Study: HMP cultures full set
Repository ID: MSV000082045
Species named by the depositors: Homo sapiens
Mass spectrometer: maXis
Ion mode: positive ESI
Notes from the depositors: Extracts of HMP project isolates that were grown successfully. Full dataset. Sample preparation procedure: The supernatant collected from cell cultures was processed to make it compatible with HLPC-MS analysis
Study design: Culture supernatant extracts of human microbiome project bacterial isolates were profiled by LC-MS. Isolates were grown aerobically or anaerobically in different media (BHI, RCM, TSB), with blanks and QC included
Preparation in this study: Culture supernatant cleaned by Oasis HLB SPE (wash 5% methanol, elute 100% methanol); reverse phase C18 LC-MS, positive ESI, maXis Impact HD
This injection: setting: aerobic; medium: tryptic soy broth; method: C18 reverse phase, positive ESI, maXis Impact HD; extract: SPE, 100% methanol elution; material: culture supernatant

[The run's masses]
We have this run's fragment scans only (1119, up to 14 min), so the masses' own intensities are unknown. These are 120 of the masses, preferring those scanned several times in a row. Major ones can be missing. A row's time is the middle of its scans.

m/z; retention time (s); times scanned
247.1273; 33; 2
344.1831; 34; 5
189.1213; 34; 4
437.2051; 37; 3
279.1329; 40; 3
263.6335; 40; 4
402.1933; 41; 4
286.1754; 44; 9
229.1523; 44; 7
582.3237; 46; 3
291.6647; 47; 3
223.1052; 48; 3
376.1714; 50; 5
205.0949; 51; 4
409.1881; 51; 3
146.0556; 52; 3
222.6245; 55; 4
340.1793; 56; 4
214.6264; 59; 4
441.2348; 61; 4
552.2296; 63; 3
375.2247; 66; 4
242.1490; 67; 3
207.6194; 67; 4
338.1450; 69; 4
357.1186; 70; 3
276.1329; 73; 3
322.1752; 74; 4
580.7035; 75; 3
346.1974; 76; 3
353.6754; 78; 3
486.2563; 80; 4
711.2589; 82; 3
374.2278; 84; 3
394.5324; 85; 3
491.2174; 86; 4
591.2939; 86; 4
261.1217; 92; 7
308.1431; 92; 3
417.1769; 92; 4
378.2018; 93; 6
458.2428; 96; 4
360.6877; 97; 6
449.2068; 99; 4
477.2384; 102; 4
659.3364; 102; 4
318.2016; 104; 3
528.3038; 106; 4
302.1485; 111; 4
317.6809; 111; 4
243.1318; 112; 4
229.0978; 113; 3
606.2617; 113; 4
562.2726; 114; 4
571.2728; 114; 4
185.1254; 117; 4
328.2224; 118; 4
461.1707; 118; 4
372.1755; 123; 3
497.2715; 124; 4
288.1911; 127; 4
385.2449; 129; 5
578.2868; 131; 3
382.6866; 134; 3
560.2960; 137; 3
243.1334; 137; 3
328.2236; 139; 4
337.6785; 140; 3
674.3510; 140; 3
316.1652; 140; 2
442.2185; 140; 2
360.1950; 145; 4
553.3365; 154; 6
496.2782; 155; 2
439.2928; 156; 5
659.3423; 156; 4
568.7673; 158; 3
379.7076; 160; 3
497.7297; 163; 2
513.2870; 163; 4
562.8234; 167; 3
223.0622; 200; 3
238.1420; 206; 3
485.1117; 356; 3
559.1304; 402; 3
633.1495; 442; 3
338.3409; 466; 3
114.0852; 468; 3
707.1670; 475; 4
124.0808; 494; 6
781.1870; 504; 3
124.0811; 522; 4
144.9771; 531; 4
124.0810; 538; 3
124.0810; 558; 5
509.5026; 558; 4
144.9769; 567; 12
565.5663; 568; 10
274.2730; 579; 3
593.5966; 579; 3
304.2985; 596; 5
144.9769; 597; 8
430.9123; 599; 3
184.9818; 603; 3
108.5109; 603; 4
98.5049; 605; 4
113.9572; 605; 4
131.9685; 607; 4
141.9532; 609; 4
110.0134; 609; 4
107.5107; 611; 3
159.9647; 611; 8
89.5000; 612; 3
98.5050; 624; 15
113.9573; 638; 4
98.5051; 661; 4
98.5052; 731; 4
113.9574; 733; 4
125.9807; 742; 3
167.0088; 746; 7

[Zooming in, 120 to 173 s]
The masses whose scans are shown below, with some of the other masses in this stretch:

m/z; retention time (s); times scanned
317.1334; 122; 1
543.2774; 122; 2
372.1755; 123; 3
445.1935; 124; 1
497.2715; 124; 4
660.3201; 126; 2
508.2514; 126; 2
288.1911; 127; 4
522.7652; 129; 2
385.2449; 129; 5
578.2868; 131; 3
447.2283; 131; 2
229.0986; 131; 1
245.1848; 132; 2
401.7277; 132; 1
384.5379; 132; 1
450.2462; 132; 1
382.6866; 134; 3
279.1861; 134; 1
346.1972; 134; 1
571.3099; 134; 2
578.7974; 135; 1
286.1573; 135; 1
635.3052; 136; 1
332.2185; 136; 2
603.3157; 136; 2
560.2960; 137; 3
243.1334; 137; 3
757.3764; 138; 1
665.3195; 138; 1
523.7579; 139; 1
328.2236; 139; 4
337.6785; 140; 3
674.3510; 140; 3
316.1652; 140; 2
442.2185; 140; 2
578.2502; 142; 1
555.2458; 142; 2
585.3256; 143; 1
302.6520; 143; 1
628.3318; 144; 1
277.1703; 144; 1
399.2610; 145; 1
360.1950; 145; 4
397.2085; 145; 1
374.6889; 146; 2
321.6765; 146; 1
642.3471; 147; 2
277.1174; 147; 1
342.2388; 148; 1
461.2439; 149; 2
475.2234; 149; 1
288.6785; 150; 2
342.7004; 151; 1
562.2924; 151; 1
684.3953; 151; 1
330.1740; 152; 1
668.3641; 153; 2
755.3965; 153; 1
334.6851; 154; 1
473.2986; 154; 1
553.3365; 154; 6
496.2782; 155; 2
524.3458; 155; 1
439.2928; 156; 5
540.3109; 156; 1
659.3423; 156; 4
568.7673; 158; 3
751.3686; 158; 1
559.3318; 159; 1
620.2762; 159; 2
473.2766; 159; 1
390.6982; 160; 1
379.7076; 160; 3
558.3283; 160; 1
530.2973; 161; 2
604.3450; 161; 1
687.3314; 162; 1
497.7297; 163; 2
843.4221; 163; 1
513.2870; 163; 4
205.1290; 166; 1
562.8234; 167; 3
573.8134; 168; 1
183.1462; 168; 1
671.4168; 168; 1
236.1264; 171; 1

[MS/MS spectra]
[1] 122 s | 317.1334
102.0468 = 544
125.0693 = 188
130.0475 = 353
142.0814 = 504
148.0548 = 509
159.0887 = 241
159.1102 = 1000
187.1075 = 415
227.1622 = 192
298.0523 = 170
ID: Best ion formula, uncertain: C13H21N2O7+. The call may need more than this one scan. Some main peaks are unassigned, so the spectrum may be mixed.

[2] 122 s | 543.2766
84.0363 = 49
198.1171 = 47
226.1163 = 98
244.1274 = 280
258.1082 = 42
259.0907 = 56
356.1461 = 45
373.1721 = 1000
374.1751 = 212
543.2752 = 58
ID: Likely formula C23H38N6O9 ([M+H]+, ion C23H39N6O9+).
Peak assignments: 244.1274: C10H18N3O4+; 258.1082: C10H16N3O5+; 259.0907: C10H15N2O6+; 543.2752: precursor

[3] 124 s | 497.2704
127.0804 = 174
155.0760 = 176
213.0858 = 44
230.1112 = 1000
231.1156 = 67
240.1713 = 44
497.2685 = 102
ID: [M+H]+ of C22H36N6O7; a weak lead is CCC(C)C(NC(=O)C1CCCN1C(=O)CN)C(=O)N1CCCC1C(=O)NC(CC(N)=O)C(=O)O or something close to it. Likely class: Polypeptides.
Peak assignments: 213.0858: C9H13N2O4+; 497.2685: precursor

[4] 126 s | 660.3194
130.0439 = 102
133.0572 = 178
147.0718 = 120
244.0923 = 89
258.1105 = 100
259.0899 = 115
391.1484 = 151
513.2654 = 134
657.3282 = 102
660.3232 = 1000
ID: Likely formula C27H45N7O12 ([M+H]+, ion C27H46N7O12+). Likely class: Polypeptides. This scan alone may not settle the call.
Peak assignments: 391.1484: C19H23N2O7+

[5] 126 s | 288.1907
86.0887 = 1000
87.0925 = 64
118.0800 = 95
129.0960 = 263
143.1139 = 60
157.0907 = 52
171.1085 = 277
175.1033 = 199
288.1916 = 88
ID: Best ion formula, uncertain: C13H26N3O4+. This scan alone may not settle the call. Some main peaks are unassigned, so the spectrum may be mixed.

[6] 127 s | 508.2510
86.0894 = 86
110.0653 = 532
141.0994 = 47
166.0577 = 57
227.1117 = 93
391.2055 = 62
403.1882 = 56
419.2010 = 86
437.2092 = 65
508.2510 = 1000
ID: Best ion formula, uncertain: C22H34N7O7+. This scan alone may not settle the call.

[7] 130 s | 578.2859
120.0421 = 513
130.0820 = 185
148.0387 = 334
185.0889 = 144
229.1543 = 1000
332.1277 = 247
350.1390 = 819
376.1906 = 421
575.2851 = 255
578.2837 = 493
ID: Likely formula C24H43N5O9S ([M+H]+, ion C24H44N5O9S+).
Peak assignments: 148.0387: C8H6NO2+; 229.1543: C11H21N2O3+; 332.1277: C13H22N3O5S+; 350.1390: C13H24N3O6S+

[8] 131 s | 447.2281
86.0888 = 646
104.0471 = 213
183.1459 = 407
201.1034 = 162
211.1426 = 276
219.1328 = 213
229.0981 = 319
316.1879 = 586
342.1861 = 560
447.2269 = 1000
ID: Best ion formula, uncertain: C19H35N4O6S+.
Peak assignments: 211.1426: C11H19N2O2+; 219.1328: C9H19N2O4+; 342.1861: C16H28N3O3S+; 447.2269: precursor

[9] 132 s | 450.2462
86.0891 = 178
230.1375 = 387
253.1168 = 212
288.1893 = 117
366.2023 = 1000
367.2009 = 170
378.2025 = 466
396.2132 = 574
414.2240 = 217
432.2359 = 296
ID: Losses from the precursor: H2O to 432.2359, 2 H2O to 414.2240, 3 H2O to 396.2132. No formula scored well. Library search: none.

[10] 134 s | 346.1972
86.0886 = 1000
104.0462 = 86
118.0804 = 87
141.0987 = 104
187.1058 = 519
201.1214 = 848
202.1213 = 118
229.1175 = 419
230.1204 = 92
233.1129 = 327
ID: Best ion formula, uncertain: C15H28N3O6+. This scan alone may not settle the call.
Ranked candidates for C15H27N3O6 [M+H]+: Val-Asp-Leu, CC(C)CC(NC(=O)C(CC(=O)O)NC(=O)C(N)C(C)C)C(=O)O: 10%; Val-Asp-Ile, CCC(C)C(NC(=O)C(CC(=O)O)NC(=O)C(N)C(C)C)C(=O)O: 7%; Leu-Asp-Val, CC(C)CC(N)C(=O)NC(CC(=O)O)C(=O)NC(C(=O)O)C(C)C: 7%; other: 76%
Peak assignments: 187.1058: C8H15N2O3+; 201.1214: C9H17N2O3+; 202.1213: C13H16NO+; 229.1175: C10H17N2O4+; 233.1129: C9H17N2O5+

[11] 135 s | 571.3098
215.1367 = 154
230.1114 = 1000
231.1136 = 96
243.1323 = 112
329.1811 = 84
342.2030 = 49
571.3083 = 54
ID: Likely formula C25H42N6O9 ([M+H]+, ion C25H43N6O9+). Likely class: Polypeptides.
Ranked candidates for C25H42N6O9 [M+H]+: CCC(C)C(NC(=O)C(N)CCC(=O)O)C(=O)NC(C(=O)N1CCCC1C(=O)NC(CC(N)=O)C(=O)O)C(C)C: 49%; other: 51%
Peak assignments: 243.1323: C11H19N2O4+; 571.3083: precursor

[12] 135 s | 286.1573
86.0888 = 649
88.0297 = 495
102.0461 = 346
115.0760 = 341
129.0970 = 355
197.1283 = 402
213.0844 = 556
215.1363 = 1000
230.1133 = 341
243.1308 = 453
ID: Fragments with one fitting formula: 115.0760 C6H11O2+. No formula scored well. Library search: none.

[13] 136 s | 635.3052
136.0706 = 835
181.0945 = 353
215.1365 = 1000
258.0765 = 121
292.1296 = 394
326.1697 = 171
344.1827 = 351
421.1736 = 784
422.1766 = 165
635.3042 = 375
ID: Likely formula C29H42N6O10 ([M+H]+, ion C29H43N6O10+). Likely class: Carboxylic acids and derivatives.
Ranked candidates for C29H42N6O10 [M+H]+: CC(C)C(NC(=O)C1CCCN1C(=O)C(CCC(=O)O)NC(=O)C(CCC(N)=O)NC(=O)C(N)Cc1ccc(O)cc1)C(=O)O (in silico): 23%; other: 77%
Peak assignments: 136.0706: C3H10N3O3+; 326.1697: C15H24N3O5+; 421.1736: C19H25N4O7+; 635.3042: precursor

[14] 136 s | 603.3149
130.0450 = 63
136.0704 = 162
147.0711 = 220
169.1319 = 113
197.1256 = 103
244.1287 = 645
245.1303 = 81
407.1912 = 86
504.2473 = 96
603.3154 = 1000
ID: Likely CC(C)C(N)C(=O)N1CCCC1C(=O)NC(Cc1ccc(O)cc1)C(=O)N1CCCC1C(=O)NC(CCC(N)=O)C(=O)O or a close isomer (C29H42N6O8, [M+H]+). Likely class: Polypeptides.
Peak assignments: 136.0704: C3H10N3O3+; 197.1256: C8H15N5O+•; 244.1287: C10H18N3O4+; 407.1912: C19H27N4O6+; 603.3154: precursor

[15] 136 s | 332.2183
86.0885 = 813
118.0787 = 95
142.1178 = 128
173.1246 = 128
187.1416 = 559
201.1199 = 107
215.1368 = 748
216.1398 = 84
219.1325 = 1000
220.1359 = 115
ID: Ion formula C15H30N3O5+; adduct and structure open. This scan alone may not settle the call.

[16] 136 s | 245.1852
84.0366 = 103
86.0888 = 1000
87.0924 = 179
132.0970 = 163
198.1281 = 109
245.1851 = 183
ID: Ion formula C12H25N2O3+; adduct and structure open. This scan alone may not settle the call. Some main peaks are unassigned, so the spectrum may be mixed.

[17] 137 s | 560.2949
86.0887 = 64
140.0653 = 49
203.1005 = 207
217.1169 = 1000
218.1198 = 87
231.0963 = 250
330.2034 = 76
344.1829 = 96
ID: Likely formula C24H41N5O10 ([M+H]+, ion C24H42N5O10+). Likely class: Polypeptides.
Ranked candidates for C24H41N5O10 [M+H]+: CCC(C)C(NC(=O)C(CCC(=O)O)NC(=O)C(N)C(C)O)C(=O)N1CCCC1C(=O)NC(C(=O)O)C(C)O (in silico): 12%; CC(C)CC(NC(=O)C(CCC(=O)O)NC(=O)C(N)C(C)O)C(=O)N1CCCC1C(=O)NC(C(=O)O)C(C)O (in silico): 7%; other: 81%
Peak assignments: 217.1169: C9H17N2O4+; 231.0963: C9H15N2O5+; 344.1829: C15H26N3O6+

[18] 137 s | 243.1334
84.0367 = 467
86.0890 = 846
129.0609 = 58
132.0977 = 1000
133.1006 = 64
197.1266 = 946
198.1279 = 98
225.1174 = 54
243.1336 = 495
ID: Best ion formula, uncertain: C11H19N2O4+. Some main peaks are unassigned, so the spectrum may be mixed.

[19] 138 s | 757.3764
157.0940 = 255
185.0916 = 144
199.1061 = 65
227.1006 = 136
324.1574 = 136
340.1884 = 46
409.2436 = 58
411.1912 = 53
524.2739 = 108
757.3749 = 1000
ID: Likely formula C32H52N8O13 ([M+H]+, ion C32H53N8O13+).
Peak assignments: 185.0916: C8H13N2O3+; 199.1061: C9H15N2O3+; 757.3749: precursor

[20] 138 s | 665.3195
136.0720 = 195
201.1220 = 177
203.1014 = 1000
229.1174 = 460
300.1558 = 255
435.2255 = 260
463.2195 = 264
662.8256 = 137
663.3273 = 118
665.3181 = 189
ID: Likely formula C30H44N6O11 ([M+H]+, ion C30H45N6O11+).
Peak assignments: 136.0720: C3H10N3O3+; 201.1220: C9H17N2O3+; 203.1014: C8H15N2O4+; 665.3181: precursor

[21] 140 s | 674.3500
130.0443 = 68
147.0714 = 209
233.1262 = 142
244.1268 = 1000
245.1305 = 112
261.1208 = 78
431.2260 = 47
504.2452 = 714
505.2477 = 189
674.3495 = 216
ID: [M+H]+ of C32H47N7O9; a weak lead is CC(N)C(=O)NC(C(=O)N1CCCC1C(=O)NC(Cc1ccc(O)cc1)C(=O)N1CCCC1C(=O)NC(CCC(N)=O)C(=O)O)C(C)C or something close to it.

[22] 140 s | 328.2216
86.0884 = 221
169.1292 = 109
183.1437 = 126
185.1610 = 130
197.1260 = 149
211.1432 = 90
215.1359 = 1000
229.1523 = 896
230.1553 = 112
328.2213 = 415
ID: Ion formula C16H30N3O4+; adduct and structure open. This scan alone may not settle the call. Some main peaks are unassigned, so the spectrum may be mixed.

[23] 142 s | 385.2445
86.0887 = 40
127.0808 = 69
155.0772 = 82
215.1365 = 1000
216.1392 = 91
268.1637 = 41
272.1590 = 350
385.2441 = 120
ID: Ion formula C18H33N4O5+; adduct and structure open. This scan alone may not settle the call.

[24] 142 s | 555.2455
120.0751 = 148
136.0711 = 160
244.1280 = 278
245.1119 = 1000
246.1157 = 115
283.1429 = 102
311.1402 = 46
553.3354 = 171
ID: Likely formula C28H34N4O8 ([M+H]+, ion C28H35N4O8+).
Ranked candidates for C28H34N4O8 [M+H]+: NC(Cc1ccccc1)C(=O)NC(Cc1ccc(O)cc1)C(=O)N1CCCC1C(=O)NC(CCC(=O)O)C(=O)O (in silico): 20%; NC(Cc1ccc(O)cc1)C(=O)NC(Cc1ccccc1)C(=O)N1CCCC1C(=O)NC(CCC(=O)O)C(=O)O (in silico): 3%; other: 77%
Peak assignments: 136.0711: C3H10N3O3+; 244.1280: C10H18N3O4+; 245.1119: C10H17N2O5+; 283.1429: C17H19N2O2+

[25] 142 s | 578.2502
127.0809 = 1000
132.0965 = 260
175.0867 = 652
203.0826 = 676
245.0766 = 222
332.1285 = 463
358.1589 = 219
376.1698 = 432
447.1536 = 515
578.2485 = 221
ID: Likely formula C23H39N5O10S ([M+H]+, ion C23H40N5O10S+).
Peak assignments: 175.0867: C10H11N2O+; 245.0766: C9H13N2O6+; 358.1589: C15H24N3O7+; 376.1698: C15H26N3O8+; 578.2485: precursor

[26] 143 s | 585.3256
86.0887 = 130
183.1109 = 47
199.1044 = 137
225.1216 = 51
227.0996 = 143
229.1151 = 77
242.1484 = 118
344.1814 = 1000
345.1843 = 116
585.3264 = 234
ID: Likely formula C26H44N6O9 ([M+H]+, ion C26H45N6O9+).
Peak assignments: 199.1044: C4H15N4O5+; 225.1216: C11H17N2O3+; 229.1151: C5H17N4O6+; 242.1484: C11H20N3O3+; 344.1814: C15H26N3O6+; 585.3264: precursor

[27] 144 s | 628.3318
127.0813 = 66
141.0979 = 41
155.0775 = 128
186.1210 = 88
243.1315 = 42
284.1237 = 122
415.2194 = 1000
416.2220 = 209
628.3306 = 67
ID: Likely formula C27H45N7O10 ([M+H]+, ion C27H46N7O10+).
Ranked candidates for C27H45N7O10 [M+H]+: CCC(C)C(NC(=O)C(CCC(=O)O)NC(=O)CNC(=O)C1CCCN1C(=O)C(NC(=O)C(N)CC(N)=O)C(C)C)C(=O)O (in silico): 8%; CC(C)CC(NC(=O)C(CCC(=O)O)NC(=O)CNC(=O)C1CCCN1C(=O)C(NC(=O)C(N)CC(N)=O)C(C)C)C(=O)O (in silico): 3%; other: 89%

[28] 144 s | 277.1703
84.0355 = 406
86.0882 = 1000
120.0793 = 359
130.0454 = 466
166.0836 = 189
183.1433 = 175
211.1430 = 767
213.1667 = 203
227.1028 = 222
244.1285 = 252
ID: Best ion formula, uncertain: C19H21N2+. This scan alone may not settle the call. Some main peaks are unassigned, so the spectrum may be mixed.

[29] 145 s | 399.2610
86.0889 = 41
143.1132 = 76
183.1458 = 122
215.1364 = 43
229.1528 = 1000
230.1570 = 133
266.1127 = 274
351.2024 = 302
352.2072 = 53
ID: Likely formula C19H34N4O5 ([M+H]+, ion C19H35N4O5+). Likely class: Polypeptides.
Ranked candidates for C19H34N4O5 [M+H]+: CCC(C)C(NC(=O)C1CCCN1C(=O)C(NC(=O)C(C)N)C(C)C)C(=O)O: 10%; other: 90%
Peak assignments: 229.1528: C11H21N2O3+; 266.1127: C14H18O5+•; 351.2024: C17H27N4O4+

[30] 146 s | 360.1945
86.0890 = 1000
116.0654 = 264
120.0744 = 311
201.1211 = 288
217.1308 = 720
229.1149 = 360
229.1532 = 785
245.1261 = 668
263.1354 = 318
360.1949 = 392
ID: Best ion formula, uncertain: C19H26N3O4+. This scan alone may not settle the call.

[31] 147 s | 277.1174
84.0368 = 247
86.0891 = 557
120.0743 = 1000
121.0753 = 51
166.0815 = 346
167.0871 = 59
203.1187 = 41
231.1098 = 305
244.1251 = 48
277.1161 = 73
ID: Ion formula C14H17N2O4+; adduct and structure open. This scan alone may not settle the call. Some main peaks are unassigned, so the spectrum may be mixed.

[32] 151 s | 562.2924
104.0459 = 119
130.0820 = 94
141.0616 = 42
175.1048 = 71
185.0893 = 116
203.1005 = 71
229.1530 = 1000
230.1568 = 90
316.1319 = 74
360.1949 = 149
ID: Likely formula C24H43N5O8S ([M+H]+, ion C24H44N5O8S+).
Peak assignments: 185.0893: C6H11N5O2+•; 229.1530: C11H21N2O3+; 316.1319: C13H22N3O4S+; 360.1949: C16H30N3O4S+

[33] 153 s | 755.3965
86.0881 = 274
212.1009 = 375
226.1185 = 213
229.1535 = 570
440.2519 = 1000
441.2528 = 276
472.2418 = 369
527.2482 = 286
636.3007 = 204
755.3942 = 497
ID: Likely formula C33H54N8O12 ([M+H]+, ion C33H55N8O12+).
Peak assignments: 226.1185: C10H16N3O3+; 229.1535: C11H21N2O3+; 755.3942: precursor

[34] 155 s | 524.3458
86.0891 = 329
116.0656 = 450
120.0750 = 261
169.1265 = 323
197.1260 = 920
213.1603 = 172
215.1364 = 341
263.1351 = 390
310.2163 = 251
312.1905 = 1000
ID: Likely formula C26H45N5O6 ([M+H]+, ion C26H46N5O6+). This scan alone may not settle the call.
Peak assignments: 197.1260: C8H15N5O+•; 213.1603: C11H21N2O2+; 263.1351: C9H19N4O5+; 312.1905: C15H26N3O4+

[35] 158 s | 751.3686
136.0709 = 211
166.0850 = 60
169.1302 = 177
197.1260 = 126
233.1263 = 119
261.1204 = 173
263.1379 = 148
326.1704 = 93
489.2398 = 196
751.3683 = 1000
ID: Likely CC(C)C(NC(=O)C1CCCN1C(=O)C(N)Cc1ccc(O)cc1)C(=O)NC(CCC(=O)O)C(=O)N1CCCC1C(=O)NC(Cc1ccccc1)C(=O)O or a close isomer (C38H50N6O10, [M+H]+). Likely class: Carboxylic acids and derivatives.
Peak assignments: 136.0709: C3H10N3O3+; 166.0850: C9H12NO2+; 197.1260: C8H15N5O+•; 263.1379: C14H19N2O3+; 326.1704: C15H24N3O5+; 751.3683: precursor

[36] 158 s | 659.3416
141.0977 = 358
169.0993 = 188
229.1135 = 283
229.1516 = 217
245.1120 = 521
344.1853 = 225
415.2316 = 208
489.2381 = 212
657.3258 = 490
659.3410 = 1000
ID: Likely formula C32H46N6O9 ([M+H]+, ion C32H47N6O9+). Likely class: Carboxylic acids and derivatives. This scan alone may not settle the call.
Ranked candidates for C32H46N6O9 [M+H]+: CC(N)C(=O)N1CCCC1C(=O)NC(Cc1ccccc1)C(=O)N1CCCC1C(=O)NC(CCC(=O)O)C(=O)NC(C(=O)O)C(C)C (in silico): 21%; other: 79%
Peak assignments: 229.1135: C5H17N4O6+; 489.2381: C29H33N2O5+; 659.3410: precursor

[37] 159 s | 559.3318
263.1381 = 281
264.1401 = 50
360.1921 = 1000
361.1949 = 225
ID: [M+H]+ of C29H43N5O6; a weak lead is CC(C)C(N)C(=O)NC(C(=O)N1CCCC1C(=O)N1CCCC1C(=O)NC(Cc1ccccc1)C(=O)O)C(C)C or something close to it. Likely class: Polypeptides. What was isolated is the M+1 isotope of that ion.

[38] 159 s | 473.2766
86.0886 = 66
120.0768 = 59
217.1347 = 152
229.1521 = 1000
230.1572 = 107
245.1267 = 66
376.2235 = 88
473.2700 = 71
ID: Ion formula C25H37N4O5+; adduct and structure open. This scan alone may not settle the call. Some main peaks are unassigned, so the spectrum may be mixed.

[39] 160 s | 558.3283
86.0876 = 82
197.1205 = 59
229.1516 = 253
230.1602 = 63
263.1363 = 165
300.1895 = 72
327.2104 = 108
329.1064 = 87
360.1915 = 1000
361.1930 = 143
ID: Best ion formula, uncertain: C29H44N5O6+.
Peak assignments: 230.1602: C9H20N5O2+; 300.1895: C14H26N3O4+; 360.1915: C19H26N3O4+

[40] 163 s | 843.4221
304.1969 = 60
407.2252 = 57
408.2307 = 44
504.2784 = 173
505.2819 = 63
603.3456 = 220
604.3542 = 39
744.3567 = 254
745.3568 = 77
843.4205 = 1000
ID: Best ion formula, uncertain: C38H60N8NaO12+.

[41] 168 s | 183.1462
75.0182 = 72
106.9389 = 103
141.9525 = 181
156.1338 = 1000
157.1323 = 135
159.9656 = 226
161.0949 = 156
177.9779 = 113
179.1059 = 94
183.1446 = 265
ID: Losses from the precursor: HCN to 156.1338. No formula scored well. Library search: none.

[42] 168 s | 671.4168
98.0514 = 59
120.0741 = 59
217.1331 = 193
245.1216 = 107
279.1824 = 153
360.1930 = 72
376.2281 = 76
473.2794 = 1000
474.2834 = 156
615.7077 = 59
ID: Best ion formula, uncertain: C35H55N6O7+. This scan alone may not settle the call.
Ranked candidates for C35H54N6O7 [M+H]+: CC(C)CC(NC(=O)C(Cc1ccccc1)NC(=O)C1CCCN1C(=O)C1CCCN1C(=O)C(NC(=O)C(N)C(C)C)C(C)C)C(=O)O: 31%; CCC(C)C(NC(=O)C(Cc1ccccc1)NC(=O)C1CCCN1C(=O)C1CCCN1C(=O)C(NC(=O)C(N)C(C)C)C(C)C)C(=O)O (in silico): 3%; other: 66%
Peak assignments: 217.1331: C13H17N2O+; 376.2281: C25H30NO2+

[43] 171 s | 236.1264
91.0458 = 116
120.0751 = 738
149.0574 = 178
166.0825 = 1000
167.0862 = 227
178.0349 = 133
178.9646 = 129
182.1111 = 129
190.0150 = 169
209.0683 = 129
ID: Best ion formula, uncertain: C13H18NO3+. This scan alone may not settle the call. Some main peaks are unassigned, so the spectrum may be mixed.

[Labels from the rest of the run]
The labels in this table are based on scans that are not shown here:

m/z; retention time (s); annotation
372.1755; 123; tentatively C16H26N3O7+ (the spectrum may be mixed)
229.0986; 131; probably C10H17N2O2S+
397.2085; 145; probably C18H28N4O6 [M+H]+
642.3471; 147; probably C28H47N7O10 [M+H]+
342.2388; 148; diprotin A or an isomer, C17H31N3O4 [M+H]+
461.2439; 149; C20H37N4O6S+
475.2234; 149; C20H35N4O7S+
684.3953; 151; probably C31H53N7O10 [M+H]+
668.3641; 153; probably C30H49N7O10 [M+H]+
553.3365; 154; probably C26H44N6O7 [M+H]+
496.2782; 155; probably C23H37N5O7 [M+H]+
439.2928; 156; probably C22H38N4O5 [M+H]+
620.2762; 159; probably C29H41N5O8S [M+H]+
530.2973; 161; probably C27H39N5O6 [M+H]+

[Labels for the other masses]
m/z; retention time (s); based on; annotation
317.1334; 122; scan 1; tentatively C13H21N2O7+ (the spectrum may be mixed)
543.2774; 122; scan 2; probably C23H38N6O9 [M+H]+
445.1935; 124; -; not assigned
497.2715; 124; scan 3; tentatively CCC(C)C(NC(=O)C1CCCN1C(=O)CN)C(=O)N1CCCC1C(=O)NC(CC(N)=O)C(=O)O or an isomer, C22H36N6O7 [M+H]+
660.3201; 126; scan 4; probably C27H45N7O12 [M+H]+
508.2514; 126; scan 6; tentatively C22H34N7O7+
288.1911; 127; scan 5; tentatively C13H26N3O4+ (the spectrum may be mixed)
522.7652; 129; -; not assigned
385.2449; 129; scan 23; probably C18H33N4O5+
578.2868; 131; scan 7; probably C24H43N5O9S [M+H]+
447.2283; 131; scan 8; tentatively C19H35N4O6S+
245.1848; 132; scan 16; probably C12H25N2O3+ (the spectrum may be mixed)
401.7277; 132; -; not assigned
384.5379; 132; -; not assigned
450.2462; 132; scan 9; not assigned
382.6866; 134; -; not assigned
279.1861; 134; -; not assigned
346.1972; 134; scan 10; tentatively C15H28N3O6+
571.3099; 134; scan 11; probably C25H42N6O9 [M+H]+
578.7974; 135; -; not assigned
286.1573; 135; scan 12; not assigned
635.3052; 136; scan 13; probably C29H42N6O10 [M+H]+
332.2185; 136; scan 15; probably C15H30N3O5+
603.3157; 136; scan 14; likely CC(C)C(N)C(=O)N1CCCC1C(=O)NC(Cc1ccc(O)cc1)C(=O)N1CCCC1C(=O)NC(CCC(N)=O)C(=O)O or an isomer, C29H42N6O8 [M+H]+
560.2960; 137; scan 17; probably C24H41N5O10 [M+H]+
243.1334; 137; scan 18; tentatively C11H19N2O4+ (the spectrum may be mixed)
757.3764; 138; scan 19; probably C32H52N8O13 [M+H]+
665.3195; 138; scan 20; probably C30H44N6O11 [M+H]+
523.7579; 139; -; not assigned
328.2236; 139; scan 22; probably C16H30N3O4+ (the spectrum may be mixed)
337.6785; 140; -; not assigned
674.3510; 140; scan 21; tentatively CC(N)C(=O)NC(C(=O)N1CCCC1C(=O)NC(Cc1ccc(O)cc1)C(=O)N1CCCC1C(=O)NC(CCC(N)=O)C(=O)O)C(C)C or an isomer, C32H47N7O9 [M+H]+
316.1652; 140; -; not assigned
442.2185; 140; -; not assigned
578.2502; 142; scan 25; probably C23H39N5O10S [M+H]+
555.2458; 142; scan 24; probably C28H34N4O8 [M+H]+
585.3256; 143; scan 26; probably C26H44N6O9 [M+H]+
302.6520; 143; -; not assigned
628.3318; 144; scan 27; probably C27H45N7O10 [M+H]+
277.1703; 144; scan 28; tentatively C19H21N2+ (the spectrum may be mixed)
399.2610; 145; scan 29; probably C19H34N4O5 [M+H]+
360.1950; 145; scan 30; tentatively C19H26N3O4+
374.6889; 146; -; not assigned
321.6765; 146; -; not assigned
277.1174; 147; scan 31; probably C14H17N2O4+ (the spectrum may be mixed)
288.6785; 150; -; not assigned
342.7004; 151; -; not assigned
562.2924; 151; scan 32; probably C24H43N5O8S [M+H]+
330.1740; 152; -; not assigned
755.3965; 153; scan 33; probably C33H54N8O12 [M+H]+
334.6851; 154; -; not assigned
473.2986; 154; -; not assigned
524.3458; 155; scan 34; probably C26H45N5O6 [M+H]+
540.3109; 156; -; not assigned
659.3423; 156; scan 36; probably C32H46N6O9 [M+H]+
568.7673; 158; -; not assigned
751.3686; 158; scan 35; likely CC(C)C(NC(=O)C1CCCN1C(=O)C(N)Cc1ccc(O)cc1)C(=O)NC(CCC(=O)O)C(=O)N1CCCC1C(=O)NC(Cc1ccccc1)C(=O)O or an isomer, C38H50N6O10 [M+H]+
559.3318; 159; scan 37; perhaps an isotope peak of C29H44N5O6+
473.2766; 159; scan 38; probably C25H37N4O5+ (the spectrum may be mixed)
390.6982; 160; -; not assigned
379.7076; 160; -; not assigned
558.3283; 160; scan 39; tentatively C29H44N5O6+
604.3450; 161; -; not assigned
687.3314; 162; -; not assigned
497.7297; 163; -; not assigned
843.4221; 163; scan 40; tentatively C38H60N8NaO12+
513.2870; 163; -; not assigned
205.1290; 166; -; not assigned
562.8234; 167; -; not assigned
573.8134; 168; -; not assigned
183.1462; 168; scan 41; not assigned
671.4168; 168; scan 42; tentatively C35H55N6O7+
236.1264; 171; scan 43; tentatively C13H18NO3+ (the spectrum may be mixed)